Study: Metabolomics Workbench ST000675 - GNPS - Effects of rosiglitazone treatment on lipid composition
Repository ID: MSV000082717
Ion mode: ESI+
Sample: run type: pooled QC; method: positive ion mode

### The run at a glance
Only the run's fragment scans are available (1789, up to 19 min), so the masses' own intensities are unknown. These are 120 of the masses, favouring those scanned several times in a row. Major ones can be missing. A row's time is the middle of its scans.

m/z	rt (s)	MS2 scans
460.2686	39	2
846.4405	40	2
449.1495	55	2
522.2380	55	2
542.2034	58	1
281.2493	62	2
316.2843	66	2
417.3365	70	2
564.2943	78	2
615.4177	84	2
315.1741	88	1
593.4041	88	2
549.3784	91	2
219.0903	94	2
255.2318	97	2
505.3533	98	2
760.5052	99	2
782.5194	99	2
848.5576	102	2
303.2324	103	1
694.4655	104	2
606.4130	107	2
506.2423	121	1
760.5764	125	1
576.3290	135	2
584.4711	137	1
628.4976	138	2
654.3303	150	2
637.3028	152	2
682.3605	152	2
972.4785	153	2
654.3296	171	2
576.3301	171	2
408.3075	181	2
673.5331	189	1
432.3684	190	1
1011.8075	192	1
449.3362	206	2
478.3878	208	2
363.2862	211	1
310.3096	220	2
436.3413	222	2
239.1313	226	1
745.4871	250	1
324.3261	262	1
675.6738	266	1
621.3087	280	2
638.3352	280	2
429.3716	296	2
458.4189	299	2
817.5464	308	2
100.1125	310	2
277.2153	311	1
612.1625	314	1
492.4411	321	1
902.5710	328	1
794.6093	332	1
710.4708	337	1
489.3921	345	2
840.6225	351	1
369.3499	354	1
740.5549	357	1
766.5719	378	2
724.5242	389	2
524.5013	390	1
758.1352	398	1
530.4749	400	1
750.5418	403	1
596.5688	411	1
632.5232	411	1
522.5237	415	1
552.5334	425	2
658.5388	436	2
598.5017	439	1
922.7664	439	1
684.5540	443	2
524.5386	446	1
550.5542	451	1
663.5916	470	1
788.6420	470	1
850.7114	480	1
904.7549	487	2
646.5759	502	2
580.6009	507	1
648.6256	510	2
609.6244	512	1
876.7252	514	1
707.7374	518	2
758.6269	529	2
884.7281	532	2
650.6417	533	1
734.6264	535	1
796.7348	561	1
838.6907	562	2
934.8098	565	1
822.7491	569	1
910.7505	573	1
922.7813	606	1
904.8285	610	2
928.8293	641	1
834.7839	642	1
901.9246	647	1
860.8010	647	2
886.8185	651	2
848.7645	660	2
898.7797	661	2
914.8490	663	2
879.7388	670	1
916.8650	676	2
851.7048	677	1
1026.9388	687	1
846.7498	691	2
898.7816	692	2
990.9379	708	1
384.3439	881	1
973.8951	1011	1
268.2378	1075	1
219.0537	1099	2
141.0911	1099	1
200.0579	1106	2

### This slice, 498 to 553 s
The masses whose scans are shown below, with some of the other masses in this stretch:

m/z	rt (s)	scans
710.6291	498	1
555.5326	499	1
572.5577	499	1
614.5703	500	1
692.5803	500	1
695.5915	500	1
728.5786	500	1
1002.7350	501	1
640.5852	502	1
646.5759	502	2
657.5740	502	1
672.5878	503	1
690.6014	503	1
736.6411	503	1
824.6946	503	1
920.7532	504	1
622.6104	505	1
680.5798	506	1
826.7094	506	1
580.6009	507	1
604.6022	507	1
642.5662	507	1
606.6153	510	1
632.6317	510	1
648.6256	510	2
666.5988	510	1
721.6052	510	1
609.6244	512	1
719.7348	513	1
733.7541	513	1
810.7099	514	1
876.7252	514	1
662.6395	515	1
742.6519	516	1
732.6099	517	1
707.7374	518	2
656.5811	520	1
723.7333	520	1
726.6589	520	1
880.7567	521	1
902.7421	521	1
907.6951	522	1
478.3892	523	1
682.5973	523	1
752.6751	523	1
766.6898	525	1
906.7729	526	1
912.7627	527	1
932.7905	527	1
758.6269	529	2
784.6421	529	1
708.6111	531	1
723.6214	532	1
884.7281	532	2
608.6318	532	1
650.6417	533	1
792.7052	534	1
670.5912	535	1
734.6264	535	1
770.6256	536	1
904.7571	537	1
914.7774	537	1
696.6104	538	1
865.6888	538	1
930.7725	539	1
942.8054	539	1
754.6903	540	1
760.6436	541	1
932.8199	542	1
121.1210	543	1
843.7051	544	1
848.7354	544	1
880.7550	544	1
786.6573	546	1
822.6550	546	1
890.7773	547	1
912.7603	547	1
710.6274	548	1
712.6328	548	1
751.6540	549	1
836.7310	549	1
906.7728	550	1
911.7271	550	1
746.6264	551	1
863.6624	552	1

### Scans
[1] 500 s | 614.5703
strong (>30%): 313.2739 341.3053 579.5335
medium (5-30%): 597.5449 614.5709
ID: Fragments are those of a diacylglycerol. Mass fits DG 16:0_18:0, C37H72O5, as [M+NH4]+. Branching and the place of the chain on the backbone are not determined.
Peak formulas, by exact mass:
  614.5709 C37H76NO5+ precursor
  597.5449 C37H73O5+ (NH3 lost)
  579.5335 C37H71O4+ (H2O + NH3 lost)
  341.3053 C21H41O3+
  313.2739 C19H37O3+

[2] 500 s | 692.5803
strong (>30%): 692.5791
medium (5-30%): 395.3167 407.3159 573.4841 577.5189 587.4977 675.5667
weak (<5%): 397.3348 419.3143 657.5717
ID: Composition C42H78NO6+; not identified further. Class: Glycerolipids.
Peak formulas, by exact mass:
  692.5791 C42H78NO6+ precursor
  657.5717 C42H75NO4+•
  577.5189 C37H69O4+
  573.4841 C37H65O4+
  419.3143 C26H43O4+
  407.3159 C25H43O4+
  395.3167 C24H43O4+

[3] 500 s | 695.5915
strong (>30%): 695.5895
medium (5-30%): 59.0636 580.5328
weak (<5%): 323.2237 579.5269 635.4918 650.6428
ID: Composition C41H79N2O6+; not identified further. Another ion of the same compound would help confirm this.

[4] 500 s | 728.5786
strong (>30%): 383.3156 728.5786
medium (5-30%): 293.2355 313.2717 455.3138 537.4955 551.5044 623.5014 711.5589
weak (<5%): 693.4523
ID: Best ion formula, uncertain: C45H78NO6+. This scan alone may not settle the call.
Peak formulas, by exact mass:
  728.5786 C45H78NO6+ precursor
  711.5589 C45H75O6+ (NH3 lost)
  623.5014 C41H67O4+
  551.5044 C35H67O4+
  455.3138 C29H43O4+
  383.3156 C23H43O4+
  313.2717 C19H37O3+
  293.2355 C18H31NO2+•

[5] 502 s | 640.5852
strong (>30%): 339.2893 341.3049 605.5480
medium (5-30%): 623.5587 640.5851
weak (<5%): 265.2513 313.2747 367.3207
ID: Lipid: DG 18:0_18:1 (C39H74O5, [M+NH4]+). Double-bond positions are not determined.
Peak formulas, by exact mass:
  640.5851 C39H78NO5+ precursor
  623.5587 C39H75O5+ (NH3 lost)
  605.5480 C39H73O4+ (H2O + NH3 lost)
  341.3049 C21H41O3+
  339.2893 C21H39O3+

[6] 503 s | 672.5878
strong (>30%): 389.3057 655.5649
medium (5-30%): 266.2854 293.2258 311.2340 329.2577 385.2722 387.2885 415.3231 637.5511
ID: Best ion formula, uncertain: C43H78NO4+.
Peak formulas, by exact mass:
  655.5649 C43H75O4+ (NH3 lost)
  415.3231 C27H43O3+
  389.3057 C25H41O3+
  387.2885 C25H39O3+
  293.2258 C22H29+
  266.2854 C18H36N+

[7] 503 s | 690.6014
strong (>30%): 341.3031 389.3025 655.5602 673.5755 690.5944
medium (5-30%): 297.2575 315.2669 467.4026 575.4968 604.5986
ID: Fragments are those of a diacylglycerol. Mass fits DG 18:0_22:4, C43H76O5, as [M+NH4]+. Double-bond positions are not determined.
Peak formulas, by exact mass:
  673.5755 C43H77O5+ (NH3 lost)
  389.3025 C25H41O3+
  341.3031 C21H41O3+
  315.2669 C22H35O+
  297.2575 C22H33+

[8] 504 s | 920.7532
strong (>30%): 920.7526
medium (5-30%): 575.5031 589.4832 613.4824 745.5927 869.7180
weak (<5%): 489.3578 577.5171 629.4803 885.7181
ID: Best ion formula, uncertain: C55H102NO9+.
Peak formulas, by exact mass:
  920.7526 C55H102NO9+ precursor
  885.7181 C55H97O8+ (H2O + NH3 lost)
  745.5927 C46H81O7+
  589.4832 C37H65O5+
  577.5171 C37H69O4+
  575.5031 C37H67O4+
  489.3578 C30H49O5+

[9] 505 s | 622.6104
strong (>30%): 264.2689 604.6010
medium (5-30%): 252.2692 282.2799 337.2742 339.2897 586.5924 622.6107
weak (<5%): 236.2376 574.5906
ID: The fragments point to ceramide: Cer 18:1;O2/22:0, C40H79NO3, [M+H]+.
Peak formulas, by exact mass:
  622.6107 C40H80NO3+ precursor
  604.6010 C40H78NO2+ (H2O lost)
  586.5924 C40H76NO+ (2 H2O lost)
  339.2897 C21H39O3+
  337.2742 C21H37O3+
  282.2799 C18H36NO+
  264.2689 C18H34N+
  252.2692 C17H34N+

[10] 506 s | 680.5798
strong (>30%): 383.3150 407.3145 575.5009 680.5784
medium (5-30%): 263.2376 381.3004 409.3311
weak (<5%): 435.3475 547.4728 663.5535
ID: Lipid: TG 38:2 (C41H74O6, [M+NH4]+).
Peak formulas, by exact mass:
  680.5784 C41H78NO6+ precursor
  575.5009 C37H67O4+
  547.4728 C35H63O4+
  409.3311 C25H45O4+
  407.3145 C25H43O4+
  383.3150 C23H43O4+
  381.3004 C23H41O4+
  263.2376 C18H31O+

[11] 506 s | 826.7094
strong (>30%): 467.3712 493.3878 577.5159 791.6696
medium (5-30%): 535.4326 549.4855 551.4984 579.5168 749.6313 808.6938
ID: Composition C49H96NO8+; not identified further. This scan alone may not settle the call.

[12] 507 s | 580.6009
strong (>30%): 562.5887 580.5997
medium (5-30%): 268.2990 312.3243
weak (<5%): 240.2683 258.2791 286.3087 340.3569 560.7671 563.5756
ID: Likely formula C38H77NO2 ([M+H]+, ion C38H78NO2+).
Ranked candidates for C38H77NO2 [M+H]+:
  N-[(2S,3R)-3-hydroxyoctadecan-2-yl]icosanamide, CCCCCCCCCCCCCCCCCCCC(=O)NC(C)C(O)CCCCCCCCCCCCCCC (0.29)
  N-(1-hydroxyoctadecan-2-yl)icosanamide, CCCCCCCCCCCCCCCCCCCC(=O)NC(CO)CCCCCCCCCCCCCCCC (0.10)
  not listed (0.61)
Peak formulas, by exact mass:
  580.5997 C38H78NO2+ precursor
  563.5756 C38H75O2+ (NH3 lost)
  562.5887 C38H76NO+ (H2O lost)
  340.3569 C22H46NO+
  312.3243 C20H42NO+
  286.3087 C18H40NO+
  268.2990 C18H38N+
  240.2683 C16H34N+

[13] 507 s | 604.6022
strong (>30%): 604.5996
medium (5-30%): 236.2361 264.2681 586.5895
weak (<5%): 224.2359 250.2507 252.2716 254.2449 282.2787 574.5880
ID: Comes out with scan 9, and together they fit one molecule, C40H79NO3, as [M+H]+ there and [M+H-H2O]+ here. That would make the ion C40H78NO2+.
Peak formulas, by exact mass:
  604.5996 C40H78NO2+ precursor
  586.5895 C40H76NO+ (H2O lost)
  282.2787 C18H36NO+
  264.2681 C18H34N+
  236.2361 C16H30N+
  224.2359 C15H30N+

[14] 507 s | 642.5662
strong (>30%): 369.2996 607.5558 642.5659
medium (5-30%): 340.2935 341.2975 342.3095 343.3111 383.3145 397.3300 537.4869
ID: Best ion formula, uncertain: C38H76NO6+.
Peak formulas, by exact mass:
  642.5659 C38H76NO6+ precursor
  537.4869 C34H65O4+
  397.3300 C24H45O4+
  383.3145 C23H43O4+
  369.2996 C22H41O4+

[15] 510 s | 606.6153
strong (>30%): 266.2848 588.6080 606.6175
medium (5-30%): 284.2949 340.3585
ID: Composition C40H80NO2+; not identified further. Class: Sphingolipids.
Peak formulas, by exact mass:
  606.6175 C40H80NO2+ precursor
  588.6080 C40H78NO+ (H2O lost)
  340.3585 C22H46NO+
  284.2949 C18H38NO+
  266.2848 C18H36N+

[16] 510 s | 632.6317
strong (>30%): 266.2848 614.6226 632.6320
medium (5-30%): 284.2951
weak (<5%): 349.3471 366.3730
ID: Composition C42H82NO2+; not identified further.
Peak formulas, by exact mass:
  632.6320 C42H82NO2+ precursor
  614.6226 C42H80NO+ (H2O lost)
  366.3730 C24H48NO+
  284.2951 C18H38NO+
  266.2848 C18H36N+

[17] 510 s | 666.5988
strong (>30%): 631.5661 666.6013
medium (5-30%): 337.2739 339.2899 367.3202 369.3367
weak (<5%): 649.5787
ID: Likely formula C41H76O5 ([M+NH4]+, ion C41H80NO5+). Class: Glycerolipids.
Peak formulas, by exact mass:
  666.6013 C41H80NO5+ precursor
  649.5787 C41H77O5+ (NH3 lost)
  631.5661 C41H75O4+ (H2O + NH3 lost)
  369.3367 C23H45O3+
  367.3202 C23H43O3+
  339.2899 C21H39O3+
  337.2739 C21H37O3+

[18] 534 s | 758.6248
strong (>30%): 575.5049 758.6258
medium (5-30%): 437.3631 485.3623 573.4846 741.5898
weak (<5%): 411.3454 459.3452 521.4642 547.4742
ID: Best ion formula, uncertain: C47H84NO6+.
Peak formulas, by exact mass:
  758.6258 C47H84NO6+ precursor
  575.5049 C37H67O4+
  573.4846 C37H65O4+
  547.4742 C35H63O4+
  485.3623 C31H49O4+
  459.3452 C29H47O4+
  437.3631 C27H49O4+
  411.3454 C25H47O4+

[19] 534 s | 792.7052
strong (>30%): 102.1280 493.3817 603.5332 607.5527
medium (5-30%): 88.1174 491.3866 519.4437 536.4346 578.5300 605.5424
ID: Best ion formula, uncertain: C49H94NO6+. Class: Glycerolipids. This scan alone may not settle the call.
Peak formulas, by exact mass:
  603.5332 C39H71O4+
  519.4437 C33H59O4+

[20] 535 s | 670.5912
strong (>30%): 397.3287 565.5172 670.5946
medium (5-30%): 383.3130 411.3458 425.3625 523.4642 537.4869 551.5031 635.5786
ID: Likely formula C40H76O6 ([M+NH4]+, ion C40H80NO6+).
Peak formulas, by exact mass:
  670.5946 C40H80NO6+ precursor
  565.5172 C36H69O4+
  551.5031 C35H67O4+
  537.4869 C34H65O4+
  425.3625 C26H49O4+
  411.3458 C25H47O4+
  397.3287 C24H45O4+

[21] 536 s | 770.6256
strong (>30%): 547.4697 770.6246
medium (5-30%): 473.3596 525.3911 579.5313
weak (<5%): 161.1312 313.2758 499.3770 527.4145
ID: Best ion formula, uncertain: C48H84NO6+.
Peak formulas, by exact mass:
  770.6246 C48H84NO6+ precursor
  579.5313 C37H71O4+
  547.4697 C35H63O4+
  525.3911 C34H53O4+
  473.3596 C30H49O4+

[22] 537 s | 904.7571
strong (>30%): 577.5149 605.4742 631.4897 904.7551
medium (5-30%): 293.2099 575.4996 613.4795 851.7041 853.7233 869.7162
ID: Best ion formula, uncertain: C55H102NO8+.
Peak formulas, by exact mass:
  904.7551 C55H102NO8+ precursor
  631.4897 C39H67O6+
  605.4742 C37H65O6+
  575.4996 C37H67O4+
  293.2099 C18H29O3+

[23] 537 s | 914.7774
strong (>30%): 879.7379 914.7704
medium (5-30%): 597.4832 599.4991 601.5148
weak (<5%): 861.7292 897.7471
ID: Best ion formula, uncertain: C57H104NO7+. Another ion of the same compound would help confirm this.
Peak formulas, by exact mass:
  914.7704 C57H104NO7+ precursor
  879.7379 C57H99O6+ (H2O + NH3 lost)

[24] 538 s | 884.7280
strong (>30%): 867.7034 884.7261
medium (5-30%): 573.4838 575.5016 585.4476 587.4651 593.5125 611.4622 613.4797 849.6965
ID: Neutral losses: NH3 to 867.7034, H2O + NH3 to 849.6965.

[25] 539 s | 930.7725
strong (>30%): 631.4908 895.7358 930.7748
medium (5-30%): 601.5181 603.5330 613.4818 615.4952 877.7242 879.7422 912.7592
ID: Best ion formula, uncertain: C57H104NO8+.
Peak formulas, by exact mass:
  930.7748 C57H104NO8+ precursor
  912.7592 C57H102NO7+ (H2O lost)
  895.7358 C57H99O7+ (H2O + NH3 lost)
  877.7242 C57H97O6+ (2 H2O + NH3 lost)
  631.4908 C39H67O6+
  615.4952 C39H67O5+
  613.4818 C39H65O5+
  603.5330 C39H71O4+
  601.5181 C39H69O4+

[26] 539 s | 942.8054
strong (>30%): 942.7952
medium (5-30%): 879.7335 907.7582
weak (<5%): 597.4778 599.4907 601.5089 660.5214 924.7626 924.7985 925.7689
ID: Best ion formula, uncertain: C59H108NO7+. This scan alone may not settle the call.

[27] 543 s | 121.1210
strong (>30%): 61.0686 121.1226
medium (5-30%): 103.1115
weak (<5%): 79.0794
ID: Best ion formula, uncertain: C6H17O2+. Much of the strong signal is not assigned to this ion.

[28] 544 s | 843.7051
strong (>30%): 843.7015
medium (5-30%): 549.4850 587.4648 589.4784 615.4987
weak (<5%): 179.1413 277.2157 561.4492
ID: Best ion formula, uncertain: C53H95O7+. Another ion of the same compound would help confirm this.
Peak formulas, by exact mass:
  843.7015 C53H95O7+ precursor
  615.4987 C39H67O5+
  587.4648 C37H63O5+
  561.4492 C35H61O5+
  549.4850 C35H65O4+
  277.2157 C18H29O2+

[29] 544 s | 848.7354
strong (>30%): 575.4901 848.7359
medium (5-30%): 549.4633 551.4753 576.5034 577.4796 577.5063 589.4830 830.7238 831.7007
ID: Best ion formula, uncertain: C52H98NO7+.
Peak formulas, by exact mass:
  848.7359 C52H98NO7+ precursor
  830.7238 C52H96NO6+ (H2O lost)
  589.4830 C37H65O5+
  577.4796 C36H65O5+
  575.4901 C33H67O7+

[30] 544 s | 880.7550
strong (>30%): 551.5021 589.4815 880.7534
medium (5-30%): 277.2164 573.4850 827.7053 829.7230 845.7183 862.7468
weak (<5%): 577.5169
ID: Composition C53H102NO8+; not identified further.

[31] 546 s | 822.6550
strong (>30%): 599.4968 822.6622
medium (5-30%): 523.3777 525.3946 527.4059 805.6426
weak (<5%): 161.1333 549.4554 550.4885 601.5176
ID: Best ion formula, uncertain: C52H88NO6+.

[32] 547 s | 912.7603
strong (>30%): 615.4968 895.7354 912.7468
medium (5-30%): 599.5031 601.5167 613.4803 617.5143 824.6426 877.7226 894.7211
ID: Best ion formula, uncertain: C57H102NO7+.
Peak formulas, by exact mass:
  895.7354 C57H99O7+ (NH3 lost)
  877.7226 C57H97O6+ (H2O + NH3 lost)
  617.5143 C39H69O5+
  615.4968 C39H67O5+
  613.4803 C39H65O5+
  601.5167 C39H69O4+
  599.5031 C39H67O4+

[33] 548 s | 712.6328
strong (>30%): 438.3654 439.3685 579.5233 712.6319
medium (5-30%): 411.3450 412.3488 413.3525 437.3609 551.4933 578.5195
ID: Best ion formula, uncertain: C43H84NO6+. What was isolated is the M+2 isotope of that ion.

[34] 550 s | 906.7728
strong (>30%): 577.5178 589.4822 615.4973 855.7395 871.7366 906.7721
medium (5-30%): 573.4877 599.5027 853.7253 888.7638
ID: Tentative: TG 52:3;O2 (C55H100O8, [M+NH4]+). Only the total of carbons and double bonds is known. Compound class: triacylglycerol.
Peak formulas, by exact mass:
  906.7721 C55H104NO8+ precursor
  888.7638 C55H102NO7+ (H2O lost)
  871.7366 C55H99O7+ (H2O + NH3 lost)
  589.4822 C37H65O5+
  577.5178 C37H69O4+
  573.4877 C37H65O4+

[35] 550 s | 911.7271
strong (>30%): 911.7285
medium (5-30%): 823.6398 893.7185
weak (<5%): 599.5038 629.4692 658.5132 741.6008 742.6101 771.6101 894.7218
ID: Elutes with scan 34, and the two masses fit one molecule, C55H100O8, as [M+NH4]+ there and [M+Na]+ here. So this ion is probably C55H100NaO8+.
Peak formulas, by exact mass:
  911.7285 C55H100NaO8+ precursor
  893.7185 C55H98NaO7+ (H2O lost)
  823.6398 C50H88NaO7+ (C5H12O lost)

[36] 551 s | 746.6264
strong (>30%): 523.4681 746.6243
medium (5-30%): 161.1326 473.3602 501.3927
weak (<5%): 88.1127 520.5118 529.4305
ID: Likely formula C46H80O6 ([M+NH4]+, ion C46H84NO6+).

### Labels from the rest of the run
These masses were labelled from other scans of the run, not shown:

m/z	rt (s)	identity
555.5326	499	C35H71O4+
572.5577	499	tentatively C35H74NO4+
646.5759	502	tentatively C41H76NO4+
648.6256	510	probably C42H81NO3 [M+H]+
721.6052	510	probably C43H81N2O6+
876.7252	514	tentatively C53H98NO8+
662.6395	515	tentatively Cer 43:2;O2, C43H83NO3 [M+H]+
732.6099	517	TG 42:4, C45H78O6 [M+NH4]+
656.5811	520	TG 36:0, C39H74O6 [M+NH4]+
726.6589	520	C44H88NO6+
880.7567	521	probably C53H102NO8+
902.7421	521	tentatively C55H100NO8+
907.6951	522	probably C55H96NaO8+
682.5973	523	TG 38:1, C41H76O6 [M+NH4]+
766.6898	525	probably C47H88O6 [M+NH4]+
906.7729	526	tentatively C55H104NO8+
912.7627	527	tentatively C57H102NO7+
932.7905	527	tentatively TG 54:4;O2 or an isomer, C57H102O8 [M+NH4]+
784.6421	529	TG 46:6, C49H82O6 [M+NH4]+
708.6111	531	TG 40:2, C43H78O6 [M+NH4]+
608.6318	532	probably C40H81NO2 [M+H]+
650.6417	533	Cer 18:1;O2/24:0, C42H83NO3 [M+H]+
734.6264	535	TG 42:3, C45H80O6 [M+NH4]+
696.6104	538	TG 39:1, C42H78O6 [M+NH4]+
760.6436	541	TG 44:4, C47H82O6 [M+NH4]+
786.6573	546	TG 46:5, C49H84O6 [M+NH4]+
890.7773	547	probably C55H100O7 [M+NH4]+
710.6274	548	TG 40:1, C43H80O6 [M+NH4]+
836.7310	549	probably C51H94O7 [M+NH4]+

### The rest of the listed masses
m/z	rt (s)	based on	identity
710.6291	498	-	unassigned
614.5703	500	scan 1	DG 16:0_18:0, C37H72O5 [M+NH4]+
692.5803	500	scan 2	C42H78NO6+
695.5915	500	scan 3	probably C41H79N2O6+
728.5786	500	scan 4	tentatively C45H78NO6+
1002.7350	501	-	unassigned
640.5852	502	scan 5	DG 18:0_18:1, C39H74O5 [M+NH4]+
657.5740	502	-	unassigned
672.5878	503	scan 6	tentatively C43H78NO4+
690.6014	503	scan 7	DG 18:0_22:4, C43H76O5 [M+NH4]+
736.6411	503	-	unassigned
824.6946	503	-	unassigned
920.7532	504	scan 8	tentatively C55H102NO9+
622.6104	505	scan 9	Cer 18:1;O2/22:0, C40H79NO3 [M+H]+
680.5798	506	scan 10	TG 38:2, C41H74O6 [M+NH4]+
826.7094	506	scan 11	probably C49H96NO8+
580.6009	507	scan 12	probably C38H77NO2 [M+H]+
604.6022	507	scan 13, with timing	probably [M+H-H2O]+ of the molecule that gives 622.6104 (Cer 18:1;O2/22:0)
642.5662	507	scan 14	tentatively C38H76NO6+
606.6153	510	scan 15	C40H80NO2+
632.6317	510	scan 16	C42H82NO2+
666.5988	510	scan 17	probably C41H76O5 [M+NH4]+
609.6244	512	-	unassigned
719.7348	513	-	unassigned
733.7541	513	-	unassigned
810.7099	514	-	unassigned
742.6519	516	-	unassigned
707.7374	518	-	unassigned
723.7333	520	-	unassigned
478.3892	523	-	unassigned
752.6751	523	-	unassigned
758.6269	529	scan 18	tentatively C47H84NO6+
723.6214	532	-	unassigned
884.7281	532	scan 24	unassigned
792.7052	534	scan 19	tentatively C49H94NO6+
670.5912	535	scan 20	probably C40H76O6 [M+NH4]+
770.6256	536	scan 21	tentatively C48H84NO6+
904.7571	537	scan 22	tentatively C55H102NO8+
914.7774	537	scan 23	tentatively C57H104NO7+
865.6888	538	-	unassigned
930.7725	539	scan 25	tentatively C57H104NO8+
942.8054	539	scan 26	tentatively C59H108NO7+
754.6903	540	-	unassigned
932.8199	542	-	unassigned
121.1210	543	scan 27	tentatively C6H17O2+ (the spectrum may be mixed)
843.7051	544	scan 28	tentatively C53H95O7+
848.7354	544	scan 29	tentatively C52H98NO7+
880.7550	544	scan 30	probably C53H102NO8+
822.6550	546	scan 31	tentatively C52H88NO6+
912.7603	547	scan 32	tentatively C57H102NO7+
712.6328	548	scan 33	perhaps an isotope peak of C43H84NO6+
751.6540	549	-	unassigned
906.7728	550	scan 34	tentatively TG 52:3;O2 or an isomer, C55H100O8 [M+NH4]+
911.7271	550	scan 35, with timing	probably [M+Na]+ of the molecule that gives 906.7728 (tentatively TG 52:3;O2 or an isomer)
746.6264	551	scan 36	probably C46H80O6 [M+NH4]+
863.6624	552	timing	probably [M+2Na-H]+ of the molecule that gives 836.7310 (C51H94O7)

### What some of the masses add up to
- At 505 s, 2 masses probably come from one molecule, Cer 18:1;O2/22:0 (C40H79NO3): 622.6104 [M+H]+ and 604.6022 [M+H-H2O]+.
- At 549 s, 2 masses probably come from one molecule, C51H94O7: 836.7310 [M+NH4]+ and 863.6624 [M+2Na-H]+.
- At 550 s, 2 masses probably come from one molecule, tentatively TG 52:3;O2 or an isomer (C55H100O8): 906.7728 [M+NH4]+ and 911.7271 [M+Na]+.